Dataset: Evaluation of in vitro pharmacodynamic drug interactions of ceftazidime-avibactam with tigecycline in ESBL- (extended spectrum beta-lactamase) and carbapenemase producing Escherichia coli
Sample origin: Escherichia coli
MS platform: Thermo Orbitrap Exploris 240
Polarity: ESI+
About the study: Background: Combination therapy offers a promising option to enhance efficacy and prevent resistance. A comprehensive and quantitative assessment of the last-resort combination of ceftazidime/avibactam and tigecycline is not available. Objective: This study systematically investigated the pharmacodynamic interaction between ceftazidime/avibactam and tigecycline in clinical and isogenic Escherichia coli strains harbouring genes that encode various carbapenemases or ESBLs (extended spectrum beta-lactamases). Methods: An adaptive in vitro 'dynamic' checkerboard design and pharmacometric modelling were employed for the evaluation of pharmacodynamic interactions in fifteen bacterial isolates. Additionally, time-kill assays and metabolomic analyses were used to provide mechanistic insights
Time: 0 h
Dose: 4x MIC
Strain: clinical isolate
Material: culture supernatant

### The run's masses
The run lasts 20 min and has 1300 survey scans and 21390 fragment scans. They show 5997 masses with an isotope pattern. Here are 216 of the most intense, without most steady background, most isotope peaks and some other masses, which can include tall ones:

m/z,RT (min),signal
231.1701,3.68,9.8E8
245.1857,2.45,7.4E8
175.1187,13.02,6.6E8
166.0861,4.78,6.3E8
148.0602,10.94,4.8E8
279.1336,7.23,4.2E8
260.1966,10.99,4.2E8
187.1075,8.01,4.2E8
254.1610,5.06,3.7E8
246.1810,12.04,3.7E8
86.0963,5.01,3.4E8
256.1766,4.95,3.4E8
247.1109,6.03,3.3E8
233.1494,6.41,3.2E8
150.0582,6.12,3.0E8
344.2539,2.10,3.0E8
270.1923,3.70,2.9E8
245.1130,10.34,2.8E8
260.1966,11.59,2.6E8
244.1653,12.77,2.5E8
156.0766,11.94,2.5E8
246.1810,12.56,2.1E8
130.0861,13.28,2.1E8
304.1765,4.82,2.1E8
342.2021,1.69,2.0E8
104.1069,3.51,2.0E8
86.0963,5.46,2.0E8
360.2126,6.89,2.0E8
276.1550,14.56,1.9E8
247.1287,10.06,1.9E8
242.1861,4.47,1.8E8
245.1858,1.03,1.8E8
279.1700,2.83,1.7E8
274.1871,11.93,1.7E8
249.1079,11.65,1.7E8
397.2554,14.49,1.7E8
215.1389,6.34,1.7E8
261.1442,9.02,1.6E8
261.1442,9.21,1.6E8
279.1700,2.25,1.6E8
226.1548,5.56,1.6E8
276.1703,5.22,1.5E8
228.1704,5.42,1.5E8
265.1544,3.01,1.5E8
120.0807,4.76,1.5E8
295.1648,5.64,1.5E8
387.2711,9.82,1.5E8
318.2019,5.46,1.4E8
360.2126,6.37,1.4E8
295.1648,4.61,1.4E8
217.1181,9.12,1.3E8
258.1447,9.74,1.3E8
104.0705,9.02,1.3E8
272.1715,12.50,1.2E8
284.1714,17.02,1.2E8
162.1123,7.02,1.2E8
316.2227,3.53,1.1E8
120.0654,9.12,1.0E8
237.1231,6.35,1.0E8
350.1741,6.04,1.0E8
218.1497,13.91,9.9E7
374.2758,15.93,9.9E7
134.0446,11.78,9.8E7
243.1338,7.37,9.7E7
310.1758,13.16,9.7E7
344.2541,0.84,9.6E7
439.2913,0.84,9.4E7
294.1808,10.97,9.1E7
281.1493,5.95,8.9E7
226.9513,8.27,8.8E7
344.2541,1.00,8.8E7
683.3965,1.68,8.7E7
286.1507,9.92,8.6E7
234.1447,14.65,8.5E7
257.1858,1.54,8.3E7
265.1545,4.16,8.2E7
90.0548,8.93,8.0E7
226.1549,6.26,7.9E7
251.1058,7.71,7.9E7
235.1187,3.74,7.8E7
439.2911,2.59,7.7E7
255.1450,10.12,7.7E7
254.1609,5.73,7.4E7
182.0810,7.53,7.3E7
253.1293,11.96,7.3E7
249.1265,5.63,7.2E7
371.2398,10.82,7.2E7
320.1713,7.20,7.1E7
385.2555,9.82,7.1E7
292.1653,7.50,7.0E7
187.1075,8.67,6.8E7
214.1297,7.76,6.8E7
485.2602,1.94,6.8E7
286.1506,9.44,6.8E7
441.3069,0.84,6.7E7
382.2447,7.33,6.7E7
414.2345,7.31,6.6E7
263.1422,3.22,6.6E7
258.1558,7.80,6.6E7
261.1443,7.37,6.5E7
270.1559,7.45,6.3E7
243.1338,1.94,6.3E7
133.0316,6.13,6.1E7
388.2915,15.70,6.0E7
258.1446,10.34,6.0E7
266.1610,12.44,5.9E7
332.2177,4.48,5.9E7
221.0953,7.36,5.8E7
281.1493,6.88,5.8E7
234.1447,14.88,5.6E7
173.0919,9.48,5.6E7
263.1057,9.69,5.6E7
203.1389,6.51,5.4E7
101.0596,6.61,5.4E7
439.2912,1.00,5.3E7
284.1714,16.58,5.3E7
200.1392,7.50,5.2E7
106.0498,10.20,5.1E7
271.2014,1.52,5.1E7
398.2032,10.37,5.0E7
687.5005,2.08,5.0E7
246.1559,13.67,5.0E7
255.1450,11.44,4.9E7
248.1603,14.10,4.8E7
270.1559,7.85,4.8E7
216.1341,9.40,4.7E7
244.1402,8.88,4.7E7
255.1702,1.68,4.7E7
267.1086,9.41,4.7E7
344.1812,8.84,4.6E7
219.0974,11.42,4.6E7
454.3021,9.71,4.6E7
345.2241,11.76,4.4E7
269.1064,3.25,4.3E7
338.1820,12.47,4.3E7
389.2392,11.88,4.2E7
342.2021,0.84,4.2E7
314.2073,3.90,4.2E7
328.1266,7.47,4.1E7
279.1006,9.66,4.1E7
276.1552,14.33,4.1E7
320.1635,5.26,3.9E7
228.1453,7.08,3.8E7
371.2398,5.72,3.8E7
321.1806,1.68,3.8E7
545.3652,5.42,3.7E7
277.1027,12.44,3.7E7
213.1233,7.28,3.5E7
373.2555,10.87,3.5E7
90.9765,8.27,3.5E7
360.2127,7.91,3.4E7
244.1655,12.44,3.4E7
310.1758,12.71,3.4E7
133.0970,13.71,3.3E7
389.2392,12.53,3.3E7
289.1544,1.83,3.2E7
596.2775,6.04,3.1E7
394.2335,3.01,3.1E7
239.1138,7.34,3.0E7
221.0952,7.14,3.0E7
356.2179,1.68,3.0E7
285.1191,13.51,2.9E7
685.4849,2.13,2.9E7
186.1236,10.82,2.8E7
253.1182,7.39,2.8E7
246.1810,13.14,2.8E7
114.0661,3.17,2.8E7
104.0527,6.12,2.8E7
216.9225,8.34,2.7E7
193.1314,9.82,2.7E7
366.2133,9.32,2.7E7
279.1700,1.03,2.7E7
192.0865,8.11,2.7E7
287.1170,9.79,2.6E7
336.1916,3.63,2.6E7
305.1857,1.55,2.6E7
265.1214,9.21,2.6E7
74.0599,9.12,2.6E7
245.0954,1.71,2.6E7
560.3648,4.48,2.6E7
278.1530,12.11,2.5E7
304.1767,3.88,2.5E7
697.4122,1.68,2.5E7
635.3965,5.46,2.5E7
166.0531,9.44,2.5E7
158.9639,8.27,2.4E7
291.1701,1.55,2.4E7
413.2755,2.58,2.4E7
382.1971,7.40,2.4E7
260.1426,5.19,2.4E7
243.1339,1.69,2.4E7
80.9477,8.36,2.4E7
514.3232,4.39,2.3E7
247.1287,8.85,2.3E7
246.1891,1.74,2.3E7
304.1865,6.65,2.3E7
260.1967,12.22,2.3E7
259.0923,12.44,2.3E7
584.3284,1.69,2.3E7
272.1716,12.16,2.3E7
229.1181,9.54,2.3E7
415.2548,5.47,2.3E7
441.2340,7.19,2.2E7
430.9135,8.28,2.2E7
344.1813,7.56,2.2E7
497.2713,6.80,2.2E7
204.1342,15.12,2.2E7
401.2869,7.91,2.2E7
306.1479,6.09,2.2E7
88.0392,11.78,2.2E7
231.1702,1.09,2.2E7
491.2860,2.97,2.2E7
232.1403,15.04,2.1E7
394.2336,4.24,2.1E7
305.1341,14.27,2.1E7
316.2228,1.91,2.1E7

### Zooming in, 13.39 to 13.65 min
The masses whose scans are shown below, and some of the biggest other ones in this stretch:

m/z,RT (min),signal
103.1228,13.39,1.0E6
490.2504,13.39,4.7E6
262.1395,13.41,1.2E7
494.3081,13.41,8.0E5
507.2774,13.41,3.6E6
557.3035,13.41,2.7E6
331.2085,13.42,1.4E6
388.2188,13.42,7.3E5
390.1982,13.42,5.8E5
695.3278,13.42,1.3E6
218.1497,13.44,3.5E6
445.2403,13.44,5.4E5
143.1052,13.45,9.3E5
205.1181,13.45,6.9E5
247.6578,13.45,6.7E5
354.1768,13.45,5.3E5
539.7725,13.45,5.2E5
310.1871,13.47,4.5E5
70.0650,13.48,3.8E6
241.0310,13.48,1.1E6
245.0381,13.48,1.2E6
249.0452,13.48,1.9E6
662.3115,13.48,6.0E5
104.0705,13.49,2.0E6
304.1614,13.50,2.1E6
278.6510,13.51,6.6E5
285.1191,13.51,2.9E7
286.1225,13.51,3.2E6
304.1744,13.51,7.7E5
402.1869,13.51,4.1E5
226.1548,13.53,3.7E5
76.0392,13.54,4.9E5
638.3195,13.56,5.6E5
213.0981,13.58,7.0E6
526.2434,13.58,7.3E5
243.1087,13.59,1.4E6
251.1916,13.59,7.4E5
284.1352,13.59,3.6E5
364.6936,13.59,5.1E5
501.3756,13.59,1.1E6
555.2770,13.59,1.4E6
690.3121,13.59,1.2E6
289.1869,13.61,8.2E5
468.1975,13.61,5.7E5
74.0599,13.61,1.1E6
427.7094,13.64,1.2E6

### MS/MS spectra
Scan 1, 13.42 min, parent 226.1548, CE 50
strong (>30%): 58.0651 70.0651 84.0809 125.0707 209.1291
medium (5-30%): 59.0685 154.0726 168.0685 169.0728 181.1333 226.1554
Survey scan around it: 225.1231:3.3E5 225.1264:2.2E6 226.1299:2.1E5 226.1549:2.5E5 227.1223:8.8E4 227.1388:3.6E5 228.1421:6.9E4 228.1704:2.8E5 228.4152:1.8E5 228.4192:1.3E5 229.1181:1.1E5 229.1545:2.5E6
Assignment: Likely formula C11H19N3O2 ([M+H]+, ion C11H20N3O2+). Class: Carboxylic acids and derivatives.
Fragment ions:
  226.1554: C11H20N3O2+ (precursor)
  209.1291: C11H17N2O2+ loss of NH3
  181.1333: C10H17N2O+ loss of CH3NO
  154.0726: C7H10N2O2+•
  125.0707: C6H9N2O+
  84.0809: C5H10N+
  70.0651: C4H8N+
  58.0651: C3H8N+

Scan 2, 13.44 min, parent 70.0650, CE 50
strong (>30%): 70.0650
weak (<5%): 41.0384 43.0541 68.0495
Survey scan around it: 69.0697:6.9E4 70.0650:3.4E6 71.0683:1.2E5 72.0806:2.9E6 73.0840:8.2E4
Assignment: The ion is C4H8N+.
Fragment ions:
  70.0650: C4H8N+ (precursor)
  43.0541: C3H7+ loss of HCN
  41.0384: C3H5+ loss of CH3N

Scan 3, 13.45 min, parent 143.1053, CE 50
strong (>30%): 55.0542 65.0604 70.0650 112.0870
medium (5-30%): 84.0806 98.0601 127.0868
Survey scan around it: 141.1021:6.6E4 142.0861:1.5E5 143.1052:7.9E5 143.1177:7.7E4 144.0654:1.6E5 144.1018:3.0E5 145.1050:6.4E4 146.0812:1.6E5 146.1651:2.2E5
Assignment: By mass alone: 127.0868 C6H11N2O+, 112.0870 C5H10N3+, 98.0601 C5H8NO+, 84.0806 C5H10N+, 70.0650 C4H8N+, 55.0542 C4H7+. Commonly read as 84.0806 (lysine or pipecolate immonium), 70.0650 (proline immonium), though other structures fit. No confident formula. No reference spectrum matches.

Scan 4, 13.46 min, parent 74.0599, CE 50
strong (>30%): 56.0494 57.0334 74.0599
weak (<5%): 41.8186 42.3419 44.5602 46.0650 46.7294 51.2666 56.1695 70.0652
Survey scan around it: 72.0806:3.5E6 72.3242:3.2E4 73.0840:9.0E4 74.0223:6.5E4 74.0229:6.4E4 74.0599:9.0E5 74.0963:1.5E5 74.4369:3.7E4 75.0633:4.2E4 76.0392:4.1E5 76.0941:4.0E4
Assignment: The ion is C3H8NO+. Possibly formed in the source.
Fragment ions:
  74.0599: C3H8NO+ (precursor)
  57.0334: C3H5O+ loss of NH3
  56.0494: C3H6N+ loss of H2O
  46.0650: C2H8N+ loss of CO

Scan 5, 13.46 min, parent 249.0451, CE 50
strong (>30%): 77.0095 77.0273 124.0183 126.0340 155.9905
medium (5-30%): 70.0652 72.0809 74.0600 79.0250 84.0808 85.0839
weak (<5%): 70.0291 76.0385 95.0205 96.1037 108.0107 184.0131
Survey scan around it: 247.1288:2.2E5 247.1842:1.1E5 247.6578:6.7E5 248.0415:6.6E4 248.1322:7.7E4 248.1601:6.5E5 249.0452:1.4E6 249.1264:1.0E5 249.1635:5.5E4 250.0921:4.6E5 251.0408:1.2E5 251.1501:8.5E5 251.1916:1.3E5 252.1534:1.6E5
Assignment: No confident formula. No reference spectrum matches.

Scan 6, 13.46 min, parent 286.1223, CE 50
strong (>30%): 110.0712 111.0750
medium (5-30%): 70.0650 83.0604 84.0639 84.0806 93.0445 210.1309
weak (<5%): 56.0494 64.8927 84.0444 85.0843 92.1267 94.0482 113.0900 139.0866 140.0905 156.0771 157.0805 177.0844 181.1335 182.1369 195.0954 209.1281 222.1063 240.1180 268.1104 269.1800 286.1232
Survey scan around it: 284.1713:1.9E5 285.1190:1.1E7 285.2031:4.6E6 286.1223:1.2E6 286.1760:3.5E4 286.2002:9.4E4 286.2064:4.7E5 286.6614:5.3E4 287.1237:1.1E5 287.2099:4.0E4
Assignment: Likely formula C11H16N4O5 ([M+H]+, ion C11H17N4O5+). Class: Carboxylic acids and derivatives. The selected precursor is its M+1 isotope peak.

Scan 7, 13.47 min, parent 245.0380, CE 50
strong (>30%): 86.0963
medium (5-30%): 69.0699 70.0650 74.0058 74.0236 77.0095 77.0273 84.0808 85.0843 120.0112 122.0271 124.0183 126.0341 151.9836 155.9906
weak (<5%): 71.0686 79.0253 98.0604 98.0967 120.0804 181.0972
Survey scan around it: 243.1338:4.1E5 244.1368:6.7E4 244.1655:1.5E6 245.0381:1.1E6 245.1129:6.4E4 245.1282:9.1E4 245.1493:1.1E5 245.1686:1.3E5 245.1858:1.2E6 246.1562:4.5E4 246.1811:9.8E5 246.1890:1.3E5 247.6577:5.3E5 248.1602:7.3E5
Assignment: By mass alone: 74.0236 C2H4NO2+. No confident formula. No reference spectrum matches. The spectrum may be mixed.

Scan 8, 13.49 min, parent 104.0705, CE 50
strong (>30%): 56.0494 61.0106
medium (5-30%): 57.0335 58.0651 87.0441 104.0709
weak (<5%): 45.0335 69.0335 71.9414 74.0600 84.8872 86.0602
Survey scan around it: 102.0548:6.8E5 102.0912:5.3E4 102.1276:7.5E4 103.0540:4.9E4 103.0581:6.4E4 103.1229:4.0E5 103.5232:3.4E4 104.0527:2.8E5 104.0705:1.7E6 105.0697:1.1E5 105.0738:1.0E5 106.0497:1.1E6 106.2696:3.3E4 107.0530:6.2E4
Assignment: Likely formula C4H9NO2 ([M+H]+, ion C4H10NO2+).
Fragment ions:
  104.0709: C4H10NO2+ (precursor)
  87.0441: C4H7O2+ loss of NH3
  86.0602: C4H8NO+ loss of H2O
  74.0600: C3H8NO+ loss of CH2O
  69.0335: C4H5O+ loss of H2O + NH3
  58.0651: C3H8N+ loss of CH2O2
  57.0335: C3H5O+ loss of CH5NO
  56.0494: C3H6N+ loss of CH4O2
Possible structures for C4H9NO2 [M+H]+ (probability):
  (3-aminooxetan-3-yl)methanol, NC1(CO)COC1: 0.11
  something else: 0.89

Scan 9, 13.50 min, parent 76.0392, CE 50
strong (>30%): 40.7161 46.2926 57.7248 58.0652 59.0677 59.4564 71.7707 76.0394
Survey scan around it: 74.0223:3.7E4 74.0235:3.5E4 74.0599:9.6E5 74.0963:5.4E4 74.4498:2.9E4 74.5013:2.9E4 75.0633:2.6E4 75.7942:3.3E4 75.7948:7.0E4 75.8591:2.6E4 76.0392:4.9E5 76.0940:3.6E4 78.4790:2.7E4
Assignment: Ion formula probably C2H6NO2+. Much of the strong signal is not assigned to this ion.

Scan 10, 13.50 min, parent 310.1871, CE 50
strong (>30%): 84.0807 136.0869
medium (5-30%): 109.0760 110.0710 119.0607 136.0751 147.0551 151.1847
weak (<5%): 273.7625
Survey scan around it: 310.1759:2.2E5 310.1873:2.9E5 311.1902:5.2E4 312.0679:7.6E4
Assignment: Likely formula C14H23N5O3 ([M+H]+, ion C14H24N5O3+).
Fragment ions:
  147.0551: C8H7N2O+
  136.0869: C7H10N3+
  136.0751: C8H10NO+
  119.0607: C7H7N2+
  110.0710: C5H8N3+
  109.0760: C6H9N2+
  84.0807: C5H10N+
Possible structures for C14H23N5O3 [M+H]+ (probability):
  NCCCCC(NC(=O)C(N)Cc1ccc(N)nc1)C(=O)O (in silico): 0.18
  something else: 0.82

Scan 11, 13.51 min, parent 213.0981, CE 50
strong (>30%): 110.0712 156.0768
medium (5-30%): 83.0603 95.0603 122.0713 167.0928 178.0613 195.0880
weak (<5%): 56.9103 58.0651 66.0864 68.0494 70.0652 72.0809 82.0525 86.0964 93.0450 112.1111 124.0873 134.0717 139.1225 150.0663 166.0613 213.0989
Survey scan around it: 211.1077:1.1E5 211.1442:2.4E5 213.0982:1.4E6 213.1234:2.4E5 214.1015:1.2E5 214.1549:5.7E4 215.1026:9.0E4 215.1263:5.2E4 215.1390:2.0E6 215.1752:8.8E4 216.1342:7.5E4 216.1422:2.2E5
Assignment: Likely Gly-his, NCC(=O)NC(Cc1cnc[nH]1)C(=O)O or a close isomer (C8H12N4O3, [M+H]+). Class: Carboxylic acids and derivatives.
Fragment ions:
  213.0989: C8H13N4O3+ (precursor)
  195.0880: C8H11N4O2+ loss of H2O
  178.0613: C8H8N3O2+ loss of H2O + NH3
  167.0928: C7H11N4O+ loss of CH2O2
  156.0768: C6H10N3O2+ loss of C2H3NO
  122.0713: C6H8N3+ loss of C2H5NO3
  110.0712: C5H8N3+
  95.0603: C5H7N2+
  83.0603: C4H7N2+

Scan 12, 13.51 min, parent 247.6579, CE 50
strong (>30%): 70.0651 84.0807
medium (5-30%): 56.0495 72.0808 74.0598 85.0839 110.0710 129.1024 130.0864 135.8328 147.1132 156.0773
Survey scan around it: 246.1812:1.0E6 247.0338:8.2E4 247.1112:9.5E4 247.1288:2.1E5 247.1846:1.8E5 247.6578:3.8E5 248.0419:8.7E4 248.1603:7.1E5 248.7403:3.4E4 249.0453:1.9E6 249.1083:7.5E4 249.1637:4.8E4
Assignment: No confident formula. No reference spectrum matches.

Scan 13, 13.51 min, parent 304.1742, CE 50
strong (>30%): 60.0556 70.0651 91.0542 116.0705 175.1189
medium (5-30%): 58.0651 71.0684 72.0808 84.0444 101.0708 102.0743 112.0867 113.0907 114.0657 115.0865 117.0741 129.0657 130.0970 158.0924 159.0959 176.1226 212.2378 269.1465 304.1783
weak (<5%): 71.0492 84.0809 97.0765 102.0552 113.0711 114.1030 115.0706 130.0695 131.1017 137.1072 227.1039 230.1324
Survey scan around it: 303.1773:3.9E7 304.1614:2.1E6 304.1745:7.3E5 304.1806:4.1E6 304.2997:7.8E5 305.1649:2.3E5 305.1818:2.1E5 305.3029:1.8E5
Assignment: By mass alone: 158.0924 C6H12N3O2+, 130.0970 C5H12N3O+, 129.0657 C5H9N2O2+, 116.0705 C5H10NO2+, 115.0865 C5H11N2O+, 114.0657 C4H8N3O+, 112.0867 C5H10N3+, 101.0708 C4H9N2O+, 91.0542 C7H7+, 84.0444 C4H6NO+, 72.0808 C4H10N+, 70.0651 C4H8N+, 58.0651 C3H8N+. Commonly read as 91.0542 (benzyl or tropylium), 84.0444 (glutamate or glutamine fragment), 70.0651 (proline immonium), though other structures fit. No confident formula. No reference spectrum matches. The spectrum may be mixed.

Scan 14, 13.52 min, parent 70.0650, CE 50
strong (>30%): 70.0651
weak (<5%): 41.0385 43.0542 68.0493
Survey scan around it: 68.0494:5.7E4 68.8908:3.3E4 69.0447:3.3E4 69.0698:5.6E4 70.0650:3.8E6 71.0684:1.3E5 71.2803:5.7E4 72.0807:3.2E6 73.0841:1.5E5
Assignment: The ion is C4H8N+.
Fragment ions:
  70.0651: C4H8N+ (precursor)
  43.0542: C3H7+ loss of HCN
  41.0385: C3H5+ loss of CH3N

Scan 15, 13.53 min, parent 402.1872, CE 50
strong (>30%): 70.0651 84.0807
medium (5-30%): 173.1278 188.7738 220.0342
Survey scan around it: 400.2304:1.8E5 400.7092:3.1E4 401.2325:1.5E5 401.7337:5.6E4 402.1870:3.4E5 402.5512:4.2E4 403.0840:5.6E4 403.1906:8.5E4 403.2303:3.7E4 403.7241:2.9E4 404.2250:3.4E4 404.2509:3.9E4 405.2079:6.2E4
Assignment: By mass alone: 84.0807 C5H10N+, 70.0651 C4H8N+. Commonly read as 84.0807 (lysine or pipecolate immonium), 70.0651 (proline immonium), though other structures fit. No confident formula. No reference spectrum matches.

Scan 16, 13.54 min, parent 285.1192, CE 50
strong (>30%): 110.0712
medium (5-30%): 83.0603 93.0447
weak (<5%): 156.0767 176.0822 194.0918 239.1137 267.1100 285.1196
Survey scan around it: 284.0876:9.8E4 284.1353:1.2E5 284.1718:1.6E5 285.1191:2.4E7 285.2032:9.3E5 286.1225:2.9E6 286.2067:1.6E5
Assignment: Likely formula C11H16N4O5 ([M+H]+, ion C11H17N4O5+). Class: Carboxylic acids and derivatives.
Fragment ions:
  285.1196: C11H17N4O5+ (precursor)
  110.0712: C5H8N3+
  93.0447: C5H5N2+
  83.0603: C4H7N2+
Possible structures for C11H16N4O5 [M+H]+ (probability):
  Glutamylhistidine, NC(CCC(=O)O)C(=O)NC(Cc1c[nH]cn1)C(=O)O: 0.23
  something else: 0.77

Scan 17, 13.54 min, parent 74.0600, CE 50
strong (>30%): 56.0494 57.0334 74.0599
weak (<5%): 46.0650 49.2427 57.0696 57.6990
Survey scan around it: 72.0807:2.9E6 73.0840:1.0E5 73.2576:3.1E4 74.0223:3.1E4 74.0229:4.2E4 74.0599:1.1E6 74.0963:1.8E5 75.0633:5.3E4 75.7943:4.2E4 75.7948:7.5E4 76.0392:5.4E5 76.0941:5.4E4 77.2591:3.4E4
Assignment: The ion is C3H8NO+. Possibly formed in the source.
Fragment ions:
  74.0599: C3H8NO+ (precursor)
  57.0334: C3H5O+ loss of NH3
  56.0494: C3H6N+ loss of H2O
  46.0650: C2H8N+ loss of CO

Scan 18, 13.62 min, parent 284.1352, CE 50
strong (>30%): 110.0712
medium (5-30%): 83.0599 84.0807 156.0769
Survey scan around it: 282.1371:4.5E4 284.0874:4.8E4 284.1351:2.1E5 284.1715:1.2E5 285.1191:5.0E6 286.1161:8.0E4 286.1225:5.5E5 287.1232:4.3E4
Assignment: Likely formula C11H17N5O4 ([M+H]+, ion C11H18N5O4+).
Fragment ions:
  156.0769: C6H10N3O2+
  110.0712: C5H8N3+
  84.0807: C5H10N+
  83.0599: C4H7N2+

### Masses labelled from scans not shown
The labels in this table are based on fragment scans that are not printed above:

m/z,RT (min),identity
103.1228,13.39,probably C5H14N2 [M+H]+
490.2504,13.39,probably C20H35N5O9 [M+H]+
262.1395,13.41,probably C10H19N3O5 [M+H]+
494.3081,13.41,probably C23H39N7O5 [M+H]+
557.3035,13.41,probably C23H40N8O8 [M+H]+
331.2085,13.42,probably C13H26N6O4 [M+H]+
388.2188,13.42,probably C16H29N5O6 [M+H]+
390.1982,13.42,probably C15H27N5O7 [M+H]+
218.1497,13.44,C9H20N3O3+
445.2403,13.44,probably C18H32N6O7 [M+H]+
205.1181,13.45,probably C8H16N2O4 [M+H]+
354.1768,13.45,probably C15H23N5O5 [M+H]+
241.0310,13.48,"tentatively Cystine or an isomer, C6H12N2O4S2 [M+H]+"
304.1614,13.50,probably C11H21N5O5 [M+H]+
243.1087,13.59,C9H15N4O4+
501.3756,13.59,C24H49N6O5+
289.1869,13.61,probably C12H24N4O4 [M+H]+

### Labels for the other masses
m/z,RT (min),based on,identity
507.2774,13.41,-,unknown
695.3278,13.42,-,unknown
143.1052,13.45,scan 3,unknown
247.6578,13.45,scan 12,unknown
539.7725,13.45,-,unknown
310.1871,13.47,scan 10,probably C14H23N5O3 [M+H]+
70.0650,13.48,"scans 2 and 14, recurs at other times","C4H8N+ (perhaps background, or a peak's tail)"
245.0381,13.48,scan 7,unknown
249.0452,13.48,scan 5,unknown
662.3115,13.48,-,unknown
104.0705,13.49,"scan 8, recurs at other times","probably C4H9NO2 [M+H]+ (perhaps background, or a peak's tail)"
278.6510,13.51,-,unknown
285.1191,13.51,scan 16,probably C11H16N4O5 [M+H]+
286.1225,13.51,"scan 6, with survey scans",probably an isotope peak of 285.1191
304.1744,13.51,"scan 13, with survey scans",probably an isotope peak of 303.1772
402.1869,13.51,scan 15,unknown
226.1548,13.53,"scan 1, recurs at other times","probably C11H19N3O2 [M+H]+ (perhaps background, or a peak's tail)"
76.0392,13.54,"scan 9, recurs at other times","tentatively C2H6NO2+ (the spectrum may be mixed) (perhaps background, or a peak's tail)"
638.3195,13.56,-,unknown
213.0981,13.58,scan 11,"likely Gly-his or an isomer, C8H12N4O3 [M+H]+"
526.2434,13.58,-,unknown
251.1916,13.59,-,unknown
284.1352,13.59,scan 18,probably C11H17N5O4 [M+H]+
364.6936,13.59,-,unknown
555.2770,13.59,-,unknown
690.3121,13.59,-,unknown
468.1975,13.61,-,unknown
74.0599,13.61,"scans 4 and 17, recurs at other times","C3H8NO+ (perhaps background, or a peak's tail)"
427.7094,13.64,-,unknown